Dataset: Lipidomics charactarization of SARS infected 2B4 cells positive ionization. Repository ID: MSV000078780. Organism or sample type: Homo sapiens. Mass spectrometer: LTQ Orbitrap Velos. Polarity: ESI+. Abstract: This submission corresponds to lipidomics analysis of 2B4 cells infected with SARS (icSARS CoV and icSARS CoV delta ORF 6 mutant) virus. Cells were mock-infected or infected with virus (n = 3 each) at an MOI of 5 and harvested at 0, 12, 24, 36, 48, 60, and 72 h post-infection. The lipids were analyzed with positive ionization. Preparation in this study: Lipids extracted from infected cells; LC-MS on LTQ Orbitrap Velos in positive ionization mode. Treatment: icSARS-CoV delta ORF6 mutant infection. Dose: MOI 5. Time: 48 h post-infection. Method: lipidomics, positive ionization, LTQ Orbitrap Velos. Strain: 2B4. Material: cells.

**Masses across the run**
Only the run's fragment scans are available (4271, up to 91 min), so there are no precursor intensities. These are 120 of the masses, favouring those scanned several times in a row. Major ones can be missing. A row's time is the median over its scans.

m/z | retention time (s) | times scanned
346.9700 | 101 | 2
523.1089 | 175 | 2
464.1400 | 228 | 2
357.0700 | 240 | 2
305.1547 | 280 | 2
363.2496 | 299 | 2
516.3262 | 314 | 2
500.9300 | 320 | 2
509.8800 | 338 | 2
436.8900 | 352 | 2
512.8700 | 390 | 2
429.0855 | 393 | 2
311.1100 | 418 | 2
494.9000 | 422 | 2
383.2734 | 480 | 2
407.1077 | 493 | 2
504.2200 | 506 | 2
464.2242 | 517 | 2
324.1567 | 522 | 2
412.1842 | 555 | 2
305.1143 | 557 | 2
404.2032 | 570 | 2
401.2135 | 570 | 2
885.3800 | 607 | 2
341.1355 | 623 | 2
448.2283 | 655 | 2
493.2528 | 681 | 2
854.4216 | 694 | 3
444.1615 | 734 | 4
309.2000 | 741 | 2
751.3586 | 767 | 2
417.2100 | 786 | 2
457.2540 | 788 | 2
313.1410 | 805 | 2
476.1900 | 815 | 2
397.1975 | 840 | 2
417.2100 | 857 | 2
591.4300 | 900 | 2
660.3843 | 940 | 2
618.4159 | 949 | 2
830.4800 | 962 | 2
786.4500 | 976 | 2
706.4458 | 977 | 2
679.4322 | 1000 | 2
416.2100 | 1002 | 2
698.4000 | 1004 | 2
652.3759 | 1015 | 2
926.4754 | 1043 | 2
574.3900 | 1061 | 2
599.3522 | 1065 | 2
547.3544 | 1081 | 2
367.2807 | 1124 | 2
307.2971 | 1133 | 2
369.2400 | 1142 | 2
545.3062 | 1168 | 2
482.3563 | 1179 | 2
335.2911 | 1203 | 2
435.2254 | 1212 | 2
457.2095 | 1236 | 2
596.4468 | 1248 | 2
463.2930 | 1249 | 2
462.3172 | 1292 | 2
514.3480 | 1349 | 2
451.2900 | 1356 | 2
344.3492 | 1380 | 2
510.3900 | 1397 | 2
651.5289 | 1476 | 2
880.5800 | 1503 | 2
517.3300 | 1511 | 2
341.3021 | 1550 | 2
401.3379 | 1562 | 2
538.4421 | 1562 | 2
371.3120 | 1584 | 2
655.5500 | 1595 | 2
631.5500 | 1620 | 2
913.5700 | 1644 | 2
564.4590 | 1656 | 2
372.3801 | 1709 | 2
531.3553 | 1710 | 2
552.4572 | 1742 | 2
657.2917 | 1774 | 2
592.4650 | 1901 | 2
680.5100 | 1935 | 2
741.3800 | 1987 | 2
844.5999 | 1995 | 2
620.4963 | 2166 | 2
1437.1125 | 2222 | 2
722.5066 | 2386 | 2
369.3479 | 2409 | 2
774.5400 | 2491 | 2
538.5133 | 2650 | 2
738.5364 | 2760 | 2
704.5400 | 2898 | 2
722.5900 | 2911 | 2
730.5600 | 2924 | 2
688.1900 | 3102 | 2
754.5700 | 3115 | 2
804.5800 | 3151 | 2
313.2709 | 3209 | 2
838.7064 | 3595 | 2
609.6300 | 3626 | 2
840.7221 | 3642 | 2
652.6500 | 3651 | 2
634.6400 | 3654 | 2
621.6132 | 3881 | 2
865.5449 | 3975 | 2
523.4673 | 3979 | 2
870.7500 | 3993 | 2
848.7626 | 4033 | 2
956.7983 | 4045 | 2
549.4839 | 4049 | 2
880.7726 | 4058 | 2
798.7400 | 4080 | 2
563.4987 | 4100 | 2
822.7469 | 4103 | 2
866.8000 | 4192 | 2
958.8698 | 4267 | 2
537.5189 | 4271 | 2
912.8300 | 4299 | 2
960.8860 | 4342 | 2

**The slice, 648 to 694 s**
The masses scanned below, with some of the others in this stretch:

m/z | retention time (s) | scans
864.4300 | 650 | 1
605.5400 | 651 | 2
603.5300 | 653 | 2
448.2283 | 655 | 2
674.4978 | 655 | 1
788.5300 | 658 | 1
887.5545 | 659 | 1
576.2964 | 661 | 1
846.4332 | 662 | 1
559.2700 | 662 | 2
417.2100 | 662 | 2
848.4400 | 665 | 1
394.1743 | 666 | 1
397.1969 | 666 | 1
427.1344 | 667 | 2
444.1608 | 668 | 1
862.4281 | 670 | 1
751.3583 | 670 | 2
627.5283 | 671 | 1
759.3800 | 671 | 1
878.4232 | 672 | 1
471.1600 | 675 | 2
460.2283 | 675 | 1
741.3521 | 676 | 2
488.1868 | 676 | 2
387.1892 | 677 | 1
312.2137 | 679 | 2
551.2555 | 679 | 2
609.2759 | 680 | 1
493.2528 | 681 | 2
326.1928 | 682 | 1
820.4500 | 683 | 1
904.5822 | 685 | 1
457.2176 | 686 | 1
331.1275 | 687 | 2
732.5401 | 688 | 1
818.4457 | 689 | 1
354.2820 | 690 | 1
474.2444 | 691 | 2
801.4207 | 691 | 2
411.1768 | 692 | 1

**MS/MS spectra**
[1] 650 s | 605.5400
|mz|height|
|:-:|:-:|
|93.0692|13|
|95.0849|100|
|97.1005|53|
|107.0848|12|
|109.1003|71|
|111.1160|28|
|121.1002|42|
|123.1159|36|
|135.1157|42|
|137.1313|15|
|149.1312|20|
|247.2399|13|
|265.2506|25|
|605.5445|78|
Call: By mass alone: 149.1312 C11H17+, 137.1313 C10H17+, 135.1157 C10H15+, 123.1159 C9H15+, 121.1002 C9H13+, 111.1160 C8H15+, 109.1003 C8H13+, 107.0848 C8H11+, 97.1005 C7H13+, 95.0849 C7H11+, 93.0692 C7H9+. Candidate ion formulas, none certain: C34H73N2O6+ 0.14. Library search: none.

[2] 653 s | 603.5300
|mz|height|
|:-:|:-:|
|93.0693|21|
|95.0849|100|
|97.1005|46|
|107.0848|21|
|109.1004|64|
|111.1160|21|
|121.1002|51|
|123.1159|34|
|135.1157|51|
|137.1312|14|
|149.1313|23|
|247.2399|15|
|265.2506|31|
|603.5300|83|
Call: C39H71O4+; most likely C39H72O5 as [M+H-H2O]+. No structure assigned.
Peak assignments: m/z 93.0693 C7H9+; m/z 95.0849 C7H11+; m/z 97.1005 C7H13+; m/z 107.0848 C8H11+; m/z 109.1004 C8H13+; m/z 111.1160 C8H15+; m/z 121.1002 C9H13+; m/z 123.1159 C9H15+; m/z 135.1157 C10H15+; m/z 137.1312 C10H17+; m/z 149.1313 C11H17+; m/z 247.2399 C18H31+; m/z 265.2506 C18H33O+; m/z 603.5300 precursor

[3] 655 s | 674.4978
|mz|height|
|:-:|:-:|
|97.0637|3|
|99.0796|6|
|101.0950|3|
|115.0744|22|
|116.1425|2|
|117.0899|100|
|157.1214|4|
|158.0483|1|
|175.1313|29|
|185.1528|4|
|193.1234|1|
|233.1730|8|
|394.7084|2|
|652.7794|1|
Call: Likely PPG (11), CC(O)COC(C)COC(C)COC(C)COC(C)COC(C)COC(C)COC(C)COC(C)COC(C)COC(C)CO (C33H68O12, [M+NH4]+).
Chance of each structure for C33H68O12 [M+NH4]+: 0.71 PPG (11), CC(O)COC(C)COC(C)COC(C)COC(C)COC(C)COC(C)COC(C)COC(C)COC(C)COC(C)CO; 0.29 none of these
Peak assignments: m/z 99.0796 C6H11O+; m/z 115.0744 C6H11O2+; m/z 117.0899 C6H13O2+; m/z 175.1313 C9H19O3+; m/z 233.1730 C12H25O4+

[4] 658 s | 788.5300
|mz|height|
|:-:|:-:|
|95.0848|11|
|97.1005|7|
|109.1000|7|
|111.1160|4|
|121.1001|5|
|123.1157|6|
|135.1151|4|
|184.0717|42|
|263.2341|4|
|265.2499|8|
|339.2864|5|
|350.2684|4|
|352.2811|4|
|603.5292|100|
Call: By mass alone: 123.1157 C9H15+, 121.1001 C9H13+, 109.1000 C8H13+, 97.1005 C7H13+, 95.0848 C7H11+. No confident formula. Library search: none.

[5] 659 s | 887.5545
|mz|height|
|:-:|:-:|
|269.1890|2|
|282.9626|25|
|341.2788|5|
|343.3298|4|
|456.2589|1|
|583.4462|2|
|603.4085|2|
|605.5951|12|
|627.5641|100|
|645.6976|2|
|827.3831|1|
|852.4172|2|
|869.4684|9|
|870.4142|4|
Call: Probably PI 36:1, C45H85O13P, as [M+Na]+. A better scan would help confirm this.
Peak assignments: m/z 341.2788 C22H38NaO+

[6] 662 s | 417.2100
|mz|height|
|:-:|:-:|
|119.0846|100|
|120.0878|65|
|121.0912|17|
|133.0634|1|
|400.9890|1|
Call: By mass alone: 119.0846 C9H11+. Candidate ion formulas, none certain: C21H29N4O5+ 0.24. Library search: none.

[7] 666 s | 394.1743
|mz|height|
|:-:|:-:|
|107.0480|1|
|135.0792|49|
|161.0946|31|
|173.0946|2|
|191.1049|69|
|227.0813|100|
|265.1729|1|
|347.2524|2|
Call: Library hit: Bisphenol A (3-chloro-2-hydroxypropyl) glycidyl ether; C21H25ClO4; [M+NH4]+; OC(CCl)COc1ccc(C(C)(C)c2ccc(OCC3CO3)cc2)cc1.
Peak assignments: m/z 135.0792 C9H11O+; m/z 161.0946 C11H13O+; m/z 173.0946 C12H13O+; m/z 191.1049 C12H15O2+ (*C(C)(C)c1ccc(OCC2CO2)cc1); m/z 227.0813 C12H16ClO2+ (*C(C)(C)c1ccc(OCC(O)CCl)cc1)

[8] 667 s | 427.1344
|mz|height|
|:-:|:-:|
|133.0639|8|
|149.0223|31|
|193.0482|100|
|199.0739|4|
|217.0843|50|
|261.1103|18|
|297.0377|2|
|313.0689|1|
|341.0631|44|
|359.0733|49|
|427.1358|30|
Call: C23H23O8+; most likely C23H22O8 as [M+H]+. No structure assigned.
Peak assignments: m/z 133.0639 C9H9O+; m/z 149.0223 C8H5O3+; m/z 193.0482 C10H9O4+; m/z 199.0739 C13H11O2+; m/z 217.0843 C13H13O3+; m/z 261.1103 C15H17O4+; m/z 341.0631 C18H13O7+ loss of C5H10O; m/z 359.0733 C18H15O8+ loss of C5H8; m/z 427.1358 precursor

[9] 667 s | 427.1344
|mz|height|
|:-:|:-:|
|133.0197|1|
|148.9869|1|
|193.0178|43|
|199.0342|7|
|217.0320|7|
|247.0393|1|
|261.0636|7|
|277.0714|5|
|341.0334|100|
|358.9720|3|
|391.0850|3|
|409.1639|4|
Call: Ion formula probably C23H23O8+. A better scan would help confirm this. Some main peaks are unassigned, so the spectrum may be mixed.

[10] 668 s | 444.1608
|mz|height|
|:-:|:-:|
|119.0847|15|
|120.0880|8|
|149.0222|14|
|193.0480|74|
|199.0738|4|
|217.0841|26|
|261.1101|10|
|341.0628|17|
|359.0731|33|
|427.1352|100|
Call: Appears at about the same time as scan 8, and together they fit one molecule, C23H22O8, as [M+H]+ there and [M+NH4]+ here. The ion is then C23H26NO8+.
Chance of each structure for C23H22O8 [M+NH4]+: 0.10 O=C1OCCCCCOC(=O)c2ccc(cc2)C(=O)OCCOC(=O)c2ccc1cc2 (in silico); 0.07 CC1(C)COC(=O)c2ccc(cc2)C(=O)OCCOC(=O)c2ccc(cc2)C(=O)OC1 (in silico); 0.83 none of these
Peak assignments: m/z 119.0847 C9H11+; m/z 149.0222 C8H5O3+; m/z 193.0480 C10H9O4+; m/z 199.0738 C13H11O2+; m/z 217.0841 C13H13O3+; m/z 261.1101 C15H17O4+; m/z 341.0628 C18H13O7+; m/z 359.0731 C18H15O8+ loss of C5H11N; m/z 427.1352 C23H23O8+ loss of NH3

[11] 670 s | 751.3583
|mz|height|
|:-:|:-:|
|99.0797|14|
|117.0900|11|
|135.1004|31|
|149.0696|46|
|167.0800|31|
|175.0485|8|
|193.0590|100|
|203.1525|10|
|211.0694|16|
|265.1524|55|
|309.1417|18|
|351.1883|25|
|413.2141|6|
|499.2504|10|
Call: By mass alone: 167.0800 C8H11N2O2+, 135.1004 C6H15O3+, 117.0900 C6H13O2+, 99.0797 C6H11O+. Candidate ion formulas, none certain: C37H55N2O14+ 0.28. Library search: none.

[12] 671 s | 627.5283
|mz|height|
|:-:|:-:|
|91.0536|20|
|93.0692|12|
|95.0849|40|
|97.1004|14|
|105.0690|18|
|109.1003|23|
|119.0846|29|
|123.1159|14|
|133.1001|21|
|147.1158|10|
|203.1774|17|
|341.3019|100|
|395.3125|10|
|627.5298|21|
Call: C41H71O4+; most likely C41H72O5 as [M+H-H2O]+. No structure assigned.
Peak assignments: m/z 91.0536 C7H7+; m/z 93.0692 C7H9+; m/z 95.0849 C7H11+; m/z 97.1004 C7H13+; m/z 105.0690 C8H9+; m/z 109.1003 C8H13+; m/z 119.0846 C9H11+; m/z 123.1159 C9H15+; m/z 133.1001 C10H13+; m/z 147.1158 C11H15+; m/z 203.1774 C15H23+; m/z 341.3019 C21H41O3+; m/z 395.3125 C24H43O4+; m/z 627.5298 precursor

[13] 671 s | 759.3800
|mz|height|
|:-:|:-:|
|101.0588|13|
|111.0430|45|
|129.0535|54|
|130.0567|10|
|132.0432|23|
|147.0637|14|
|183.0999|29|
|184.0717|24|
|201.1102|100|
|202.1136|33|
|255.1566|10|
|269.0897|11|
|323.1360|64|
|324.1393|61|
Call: By mass alone: 129.0535 C6H9O3+, 111.0430 C6H7O2+, 101.0588 C5H9O2+. No confident formula. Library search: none.

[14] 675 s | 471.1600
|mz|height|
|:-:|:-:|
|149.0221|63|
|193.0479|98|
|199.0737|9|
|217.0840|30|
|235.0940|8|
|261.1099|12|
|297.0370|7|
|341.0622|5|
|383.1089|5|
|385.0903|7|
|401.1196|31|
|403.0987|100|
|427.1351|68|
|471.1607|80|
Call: Ion formula probably C25H27O9+.
Chance of each structure for C25H26O9 [M+H]+: 0.09 O=C1OCCCCCOC(=O)c2ccc(cc2)C(=O)OCCOCCOC(=O)c2ccc1cc2 (in silico); 0.03 CC1(C)COC(=O)c2ccc(cc2)C(=O)OCCOCCOC(=O)c2ccc(cc2)C(=O)OC1 (in silico); 0.88 none of these
Peak assignments: m/z 149.0221 C8H5O3+; m/z 193.0479 C10H9O4+; m/z 199.0737 C13H11O2+; m/z 217.0840 C13H13O3+; m/z 235.0940 C13H15O4+; m/z 261.1099 C15H17O4+; m/z 297.0370 C16H9O6+; m/z 341.0622 C18H13O7+; m/z 383.1089 C21H19O7+ loss of C4H8O2; m/z 401.1196 C21H21O8+ loss of C4H6O; m/z 403.0987 C20H19O9+ loss of C5H8; m/z 427.1351 C23H23O8+ loss of C2H4O; m/z 471.1607 precursor

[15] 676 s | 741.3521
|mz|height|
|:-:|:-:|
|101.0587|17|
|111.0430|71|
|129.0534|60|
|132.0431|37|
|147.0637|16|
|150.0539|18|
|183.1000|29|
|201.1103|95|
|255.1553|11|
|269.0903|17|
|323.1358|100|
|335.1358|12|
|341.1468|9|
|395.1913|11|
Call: By mass alone: 129.0534 C6H9O3+, 111.0430 C6H7O2+, 101.0587 C5H9O2+. No confident formula. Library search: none.

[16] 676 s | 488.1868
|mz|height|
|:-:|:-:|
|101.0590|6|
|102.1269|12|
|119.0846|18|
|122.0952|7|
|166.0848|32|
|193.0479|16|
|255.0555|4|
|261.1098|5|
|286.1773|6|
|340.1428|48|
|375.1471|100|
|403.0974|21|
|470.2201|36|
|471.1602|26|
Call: Neutral losses: NH3 to 471.1602. By mass alone: 122.0952 C8H12N+, 119.0846 C9H11+, 102.1269 C6H16N+, 101.0590 C5H9O2+. No confident formula. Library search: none.

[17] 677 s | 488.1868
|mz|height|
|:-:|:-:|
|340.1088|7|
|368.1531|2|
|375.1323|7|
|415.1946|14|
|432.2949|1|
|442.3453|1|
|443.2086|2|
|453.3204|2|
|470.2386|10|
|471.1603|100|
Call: Neutral losses: NH3 to 471.1603. Candidate ion formulas, none certain: C17H34N3O11S+ 0.12. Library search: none.

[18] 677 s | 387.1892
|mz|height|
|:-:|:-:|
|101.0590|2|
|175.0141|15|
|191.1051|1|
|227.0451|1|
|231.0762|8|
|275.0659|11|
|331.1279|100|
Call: Neutral losses: C4H8 to 331.1279. Candidate ion formulas, none certain: C19H32O6P+ 0.32. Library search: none.

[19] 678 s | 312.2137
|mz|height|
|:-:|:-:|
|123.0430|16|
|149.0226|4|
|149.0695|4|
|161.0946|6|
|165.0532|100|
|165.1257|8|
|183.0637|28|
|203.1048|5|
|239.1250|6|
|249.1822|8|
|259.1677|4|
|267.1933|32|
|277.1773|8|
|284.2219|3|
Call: C17H30NO4+; most likely C17H26O4 as [M+NH4]+. No structure assigned.
Peak assignments: m/z 123.0430 C7H7O2+; m/z 161.0946 C11H13O+; m/z 165.0532 C9H9O3+; m/z 165.1257 C11H17O+; m/z 183.0637 C9H11O4+; m/z 239.1250 C13H19O4+ loss of C4H11N; m/z 249.1822 C16H25O2+ loss of CH5NO2; m/z 259.1677 C17H23O2+ loss of 2 H2O + NH3; m/z 267.1933 C16H27O3+ loss of CH3NO; m/z 277.1773 C17H25O3+ loss of H2O + NH3

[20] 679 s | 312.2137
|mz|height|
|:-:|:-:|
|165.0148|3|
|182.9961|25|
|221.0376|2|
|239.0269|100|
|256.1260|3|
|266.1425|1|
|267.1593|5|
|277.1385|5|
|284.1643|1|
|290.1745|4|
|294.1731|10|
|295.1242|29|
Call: Ion formula C17H30NO4+; adduct and structure open. A better scan would help confirm this. Some main peaks are unassigned, so the spectrum may be mixed.

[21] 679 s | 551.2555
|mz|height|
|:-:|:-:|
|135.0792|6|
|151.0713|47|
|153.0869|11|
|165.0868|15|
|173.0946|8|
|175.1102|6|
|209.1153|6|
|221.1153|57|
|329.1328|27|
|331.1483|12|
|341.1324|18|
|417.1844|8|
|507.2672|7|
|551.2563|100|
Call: Ion formula probably C30H40NaO8+. A better scan would help confirm this.
Peak assignments: m/z 135.0792 C9H11O+; m/z 151.0713 C7H12NaO2+; m/z 153.0869 C7H14NaO2+; m/z 165.0868 C8H14NaO2+; m/z 173.0946 C12H13O+; m/z 175.1102 C12H15O+; m/z 209.1153 C12H17O3+; m/z 221.1153 C13H17O3+; m/z 329.1328 C17H22NaO5+; m/z 331.1483 C17H24NaO5+; m/z 341.1324 C18H22NaO5+; m/z 417.1844 C21H30NaO7+; m/z 507.2672 C29H40NaO6+ loss of CO2; m/z 551.2563 precursor

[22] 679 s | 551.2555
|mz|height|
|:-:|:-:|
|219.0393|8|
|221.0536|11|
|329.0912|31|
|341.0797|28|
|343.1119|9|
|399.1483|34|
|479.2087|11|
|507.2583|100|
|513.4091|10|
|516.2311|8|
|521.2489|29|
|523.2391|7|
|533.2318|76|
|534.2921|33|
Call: Ion formula probably C30H40NaO8+. A better scan would help confirm this.

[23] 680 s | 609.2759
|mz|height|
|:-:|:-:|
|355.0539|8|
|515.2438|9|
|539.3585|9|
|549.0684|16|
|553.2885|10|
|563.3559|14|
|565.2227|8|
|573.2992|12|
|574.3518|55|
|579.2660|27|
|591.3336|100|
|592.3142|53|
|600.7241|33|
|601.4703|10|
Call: Ion formula probably C36H42NaO7+. This ion alone may not settle the call.

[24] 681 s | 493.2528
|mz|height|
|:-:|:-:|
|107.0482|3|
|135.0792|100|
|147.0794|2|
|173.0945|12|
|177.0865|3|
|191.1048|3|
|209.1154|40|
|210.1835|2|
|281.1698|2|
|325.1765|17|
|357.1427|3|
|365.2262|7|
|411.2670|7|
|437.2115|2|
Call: C30H37O6+; most likely C30H36O6 as [M+H]+. No structure assigned.
Chance of each structure for C30H36O6 [M+H]+: 0.18 C=C(C)c1ccc(OCC(O)COc2ccc(C(C)(C)c3ccc(OCC(O)CO)cc3)cc2)cc1 (in silico); 0.82 none of these
Peak assignments: m/z 135.0792 C9H11O+; m/z 173.0945 C12H13O+; m/z 209.1154 C12H17O3+; m/z 325.1765 C21H25O3+

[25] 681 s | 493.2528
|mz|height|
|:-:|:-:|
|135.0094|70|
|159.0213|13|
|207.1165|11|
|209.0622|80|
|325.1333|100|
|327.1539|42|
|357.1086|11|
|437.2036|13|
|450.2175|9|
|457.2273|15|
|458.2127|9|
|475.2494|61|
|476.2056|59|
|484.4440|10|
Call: Ion formula C30H37O6+; adduct and structure open. A better scan would help confirm this. Some main peaks are unassigned, so the spectrum may be mixed.

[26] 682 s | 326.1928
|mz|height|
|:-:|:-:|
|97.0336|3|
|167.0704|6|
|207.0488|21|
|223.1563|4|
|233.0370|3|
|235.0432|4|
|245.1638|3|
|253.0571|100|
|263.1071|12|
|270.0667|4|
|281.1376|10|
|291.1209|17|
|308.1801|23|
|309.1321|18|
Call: Ion formula probably C17H28NO5+. A better scan would help confirm this. Some main peaks are unassigned, so the spectrum may be mixed.

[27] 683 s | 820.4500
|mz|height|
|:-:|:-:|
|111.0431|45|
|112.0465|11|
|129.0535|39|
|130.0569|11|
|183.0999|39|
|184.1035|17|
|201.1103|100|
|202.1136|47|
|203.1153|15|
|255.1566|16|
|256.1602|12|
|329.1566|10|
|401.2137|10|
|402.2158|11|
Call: By mass alone: 129.0535 C6H9O3+, 111.0431 C6H7O2+. No confident formula. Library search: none.

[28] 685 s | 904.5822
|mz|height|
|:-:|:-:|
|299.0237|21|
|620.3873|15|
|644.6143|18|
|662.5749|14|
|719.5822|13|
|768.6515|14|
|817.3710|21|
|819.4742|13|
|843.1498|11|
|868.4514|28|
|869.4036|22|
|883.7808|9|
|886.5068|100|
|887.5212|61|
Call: Ion formula probably C47H87NO13P+. A better scan would help confirm this. Some main peaks are unassigned, so the spectrum may be mixed.

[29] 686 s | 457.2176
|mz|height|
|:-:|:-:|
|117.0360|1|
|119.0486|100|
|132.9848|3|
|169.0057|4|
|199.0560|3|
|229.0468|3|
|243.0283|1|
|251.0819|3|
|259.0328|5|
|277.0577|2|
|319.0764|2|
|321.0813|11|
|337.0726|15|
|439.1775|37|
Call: Ion formula probably C26H33O7+. This ion alone may not settle the call.
Peak assignments: m/z 119.0486 C8H7O+

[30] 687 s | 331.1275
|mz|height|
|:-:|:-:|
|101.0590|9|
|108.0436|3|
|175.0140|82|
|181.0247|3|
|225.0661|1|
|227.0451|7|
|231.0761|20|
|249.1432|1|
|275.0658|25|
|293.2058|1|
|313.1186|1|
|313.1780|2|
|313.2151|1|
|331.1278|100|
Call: Ion formula probably C15H24O6P+.
Chance of each structure for C15H23O6P [M+H]+: 0.15 CCCCOP(=O)(OCC1(CO)COC1)Oc1ccccc1 (in silico); 0.85 none of these
Peak assignments: m/z 101.0590 C5H9O2+; m/z 175.0140 C6H8O4P+; m/z 227.0451 C10H12O4P+; m/z 231.0761 C10H16O4P+; m/z 275.0658 C11H16O6P+ loss of C4H8; m/z 331.1278 precursor

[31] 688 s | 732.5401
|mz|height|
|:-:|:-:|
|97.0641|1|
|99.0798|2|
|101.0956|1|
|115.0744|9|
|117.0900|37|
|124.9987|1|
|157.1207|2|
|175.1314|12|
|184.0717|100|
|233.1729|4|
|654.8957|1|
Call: Candidate ion formulas, none certain: C40H80NO6P2+ 0.55. Under C40H80NO6P2+: peaks explained: 175.1314 C9H19O3+, 117.0900 C6H13O2+, 115.0744 C6H11O2+. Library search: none.

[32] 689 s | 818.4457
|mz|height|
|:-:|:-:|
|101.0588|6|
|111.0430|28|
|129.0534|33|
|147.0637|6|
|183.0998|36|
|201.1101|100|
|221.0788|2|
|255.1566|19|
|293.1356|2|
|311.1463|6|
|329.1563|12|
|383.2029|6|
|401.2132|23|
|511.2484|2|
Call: C40H68NO16+; most likely C40H64O16 as [M+NH4]+. No structure assigned.
Chance of each structure for C40H64O16 [M+NH4]+: 0.36 O=C1CCCCC(=O)OCCCCOC(=O)CCCCC(=O)OCCCCOC(=O)CCCCC(=O)OCCCCOC(=O)CCCCC(=O)OCCCCO1; 0.64 none of these
Peak assignments: m/z 101.0588 C5H9O2+; m/z 111.0430 C6H7O2+; m/z 129.0534 C6H9O3+; m/z 147.0637 C6H11O4+; m/z 183.0998 C10H15O3+; m/z 201.1101 C10H17O4+; m/z 255.1566 C14H23O4+; m/z 311.1463 C16H23O6+; m/z 329.1563 C16H25O7+; m/z 383.2029 C20H31O7+; m/z 401.2132 C20H33O8+

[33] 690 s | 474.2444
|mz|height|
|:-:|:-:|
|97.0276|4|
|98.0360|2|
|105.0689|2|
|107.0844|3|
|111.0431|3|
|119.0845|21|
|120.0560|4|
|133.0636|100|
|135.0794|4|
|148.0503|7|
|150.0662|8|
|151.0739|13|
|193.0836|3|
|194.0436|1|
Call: Ion formula probably C26H36NO7+. A better scan would help confirm this.
Peak assignments: m/z 119.0845 C9H11+; m/z 133.0636 C9H9O+; m/z 151.0739 C9H11O2+

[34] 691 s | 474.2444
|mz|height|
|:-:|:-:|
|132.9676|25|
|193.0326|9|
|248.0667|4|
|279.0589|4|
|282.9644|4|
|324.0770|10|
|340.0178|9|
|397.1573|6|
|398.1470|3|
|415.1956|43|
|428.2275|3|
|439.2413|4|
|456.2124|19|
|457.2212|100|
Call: Ion formula probably C26H36NO7+.

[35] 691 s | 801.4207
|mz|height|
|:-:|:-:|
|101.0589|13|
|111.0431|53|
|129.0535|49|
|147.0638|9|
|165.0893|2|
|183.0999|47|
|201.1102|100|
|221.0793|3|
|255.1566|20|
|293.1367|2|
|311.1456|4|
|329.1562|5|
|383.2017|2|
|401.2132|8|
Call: Appears at about the same time as scan 32, and together they fit one molecule, C40H64O16, as [M+NH4]+ there and [M+H]+ here. The ion is then C40H65O16+.
Chance of each structure: 0.17 (AA-BD)2 cylic, O=C1CCCCC(=O)OCCCCOC(=O)CCCCC(=O)OCCCCO1 as [2M+H]+; 0.11 O=C1CCCCC(=O)OCCCCOC(=O)CCCCC(=O)OCCCCOC(=O)CCCCC(=O)OCCCCOC(=O)CCCCC(=O)OCCCCO1 as [M+H]+; 0.03 CC1COC(=O)CCCCC(=O)OCC(C)COC(=O)CCCCC(=O)OC1 as [2M+H]+ (in silico); 0.03 CC1OC(=O)CCCCC(=O)OC(C)C(C)OC(=O)CCCCC(=O)OC1C as [2M+H]+ (in silico); 0.66 none of these
Peak assignments: m/z 101.0589 C5H9O2+; m/z 111.0431 C6H7O2+; m/z 129.0535 C6H9O3+; m/z 147.0638 C6H11O4+; m/z 183.0999 C10H15O3+; m/z 201.1102 C10H17O4+; m/z 255.1566 C14H23O4+; m/z 329.1562 C16H25O7+; m/z 401.2132 C20H33O8+

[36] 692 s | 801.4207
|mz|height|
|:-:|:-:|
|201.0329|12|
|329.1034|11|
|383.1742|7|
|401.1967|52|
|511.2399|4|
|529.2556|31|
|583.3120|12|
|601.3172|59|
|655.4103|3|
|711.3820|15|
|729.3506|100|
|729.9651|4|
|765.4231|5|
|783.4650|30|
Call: Elutes with scan 32, and together they fit one molecule, C40H64O16, as [M+NH4]+ there and [M+H]+ here. So this ion is probably C40H65O16+.

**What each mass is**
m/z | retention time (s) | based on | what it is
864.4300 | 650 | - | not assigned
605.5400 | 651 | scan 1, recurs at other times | not assigned (perhaps background, or a peak's tail)
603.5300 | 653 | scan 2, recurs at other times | probably C39H72O5 [M+H-H2O]+ (perhaps background, or a peak's tail)
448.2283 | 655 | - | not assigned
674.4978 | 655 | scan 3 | likely PPG (11), C33H68O12 [M+NH4]+, usually a lab contaminant
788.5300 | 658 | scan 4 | not assigned
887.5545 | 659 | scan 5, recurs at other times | likely PI 36:1, C45H85O13P [M+Na]+ (perhaps background, or a peak's tail)
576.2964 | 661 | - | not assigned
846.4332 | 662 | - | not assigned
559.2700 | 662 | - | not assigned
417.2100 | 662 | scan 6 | not assigned
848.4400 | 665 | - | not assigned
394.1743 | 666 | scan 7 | putatively Bisphenol A (3-chloro-2-hydroxypropyl) glycidyl ether, C21H25ClO4 [M+NH4]+, usually a lab contaminant
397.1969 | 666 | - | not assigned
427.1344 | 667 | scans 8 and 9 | probably C23H22O8 [M+H]+
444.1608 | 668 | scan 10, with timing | probably [M+NH4]+ of the molecule that gives 427.1344 (C23H22O8)
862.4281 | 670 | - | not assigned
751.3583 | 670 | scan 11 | not assigned
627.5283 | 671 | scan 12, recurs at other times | probably C41H72O5 [M+H-H2O]+ (perhaps background, or a peak's tail)
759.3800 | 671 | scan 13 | not assigned
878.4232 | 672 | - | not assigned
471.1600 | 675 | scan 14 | tentatively C25H27O9+
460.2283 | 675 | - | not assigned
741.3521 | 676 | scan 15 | not assigned
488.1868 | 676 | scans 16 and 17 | not assigned
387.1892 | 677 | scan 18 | not assigned
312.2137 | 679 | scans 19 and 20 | probably C17H26O4 [M+NH4]+
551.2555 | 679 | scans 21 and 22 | tentatively C30H40NaO8+
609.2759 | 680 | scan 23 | tentatively C36H42NaO7+
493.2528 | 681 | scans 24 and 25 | probably C30H36O6 [M+H]+
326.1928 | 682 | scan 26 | tentatively C17H28NO5+ (the spectrum may be mixed)
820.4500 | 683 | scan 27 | not assigned
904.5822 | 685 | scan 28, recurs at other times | tentatively C47H87NO13P+ (the spectrum may be mixed) (perhaps background, or a peak's tail)
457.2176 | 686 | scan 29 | tentatively C26H33O7+
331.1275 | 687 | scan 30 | tentatively C15H24O6P+
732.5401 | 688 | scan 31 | not assigned
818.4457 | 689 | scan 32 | probably C40H64O16 [M+NH4]+
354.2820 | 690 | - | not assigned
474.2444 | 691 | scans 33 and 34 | tentatively C26H36NO7+
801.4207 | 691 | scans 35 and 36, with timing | probably [M+H]+ of the molecule that gives 818.4457 (C40H64O16)
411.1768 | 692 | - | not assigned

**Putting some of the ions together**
- At 667 s, 2 masses probably come from one molecule, C23H22O8: 427.1344 [M+H]+ and 444.1608 [M+NH4]+.
- At 689 s, 2 masses probably come from one molecule, C40H64O16: 818.4457 [M+NH4]+ and 801.4207 [M+H]+.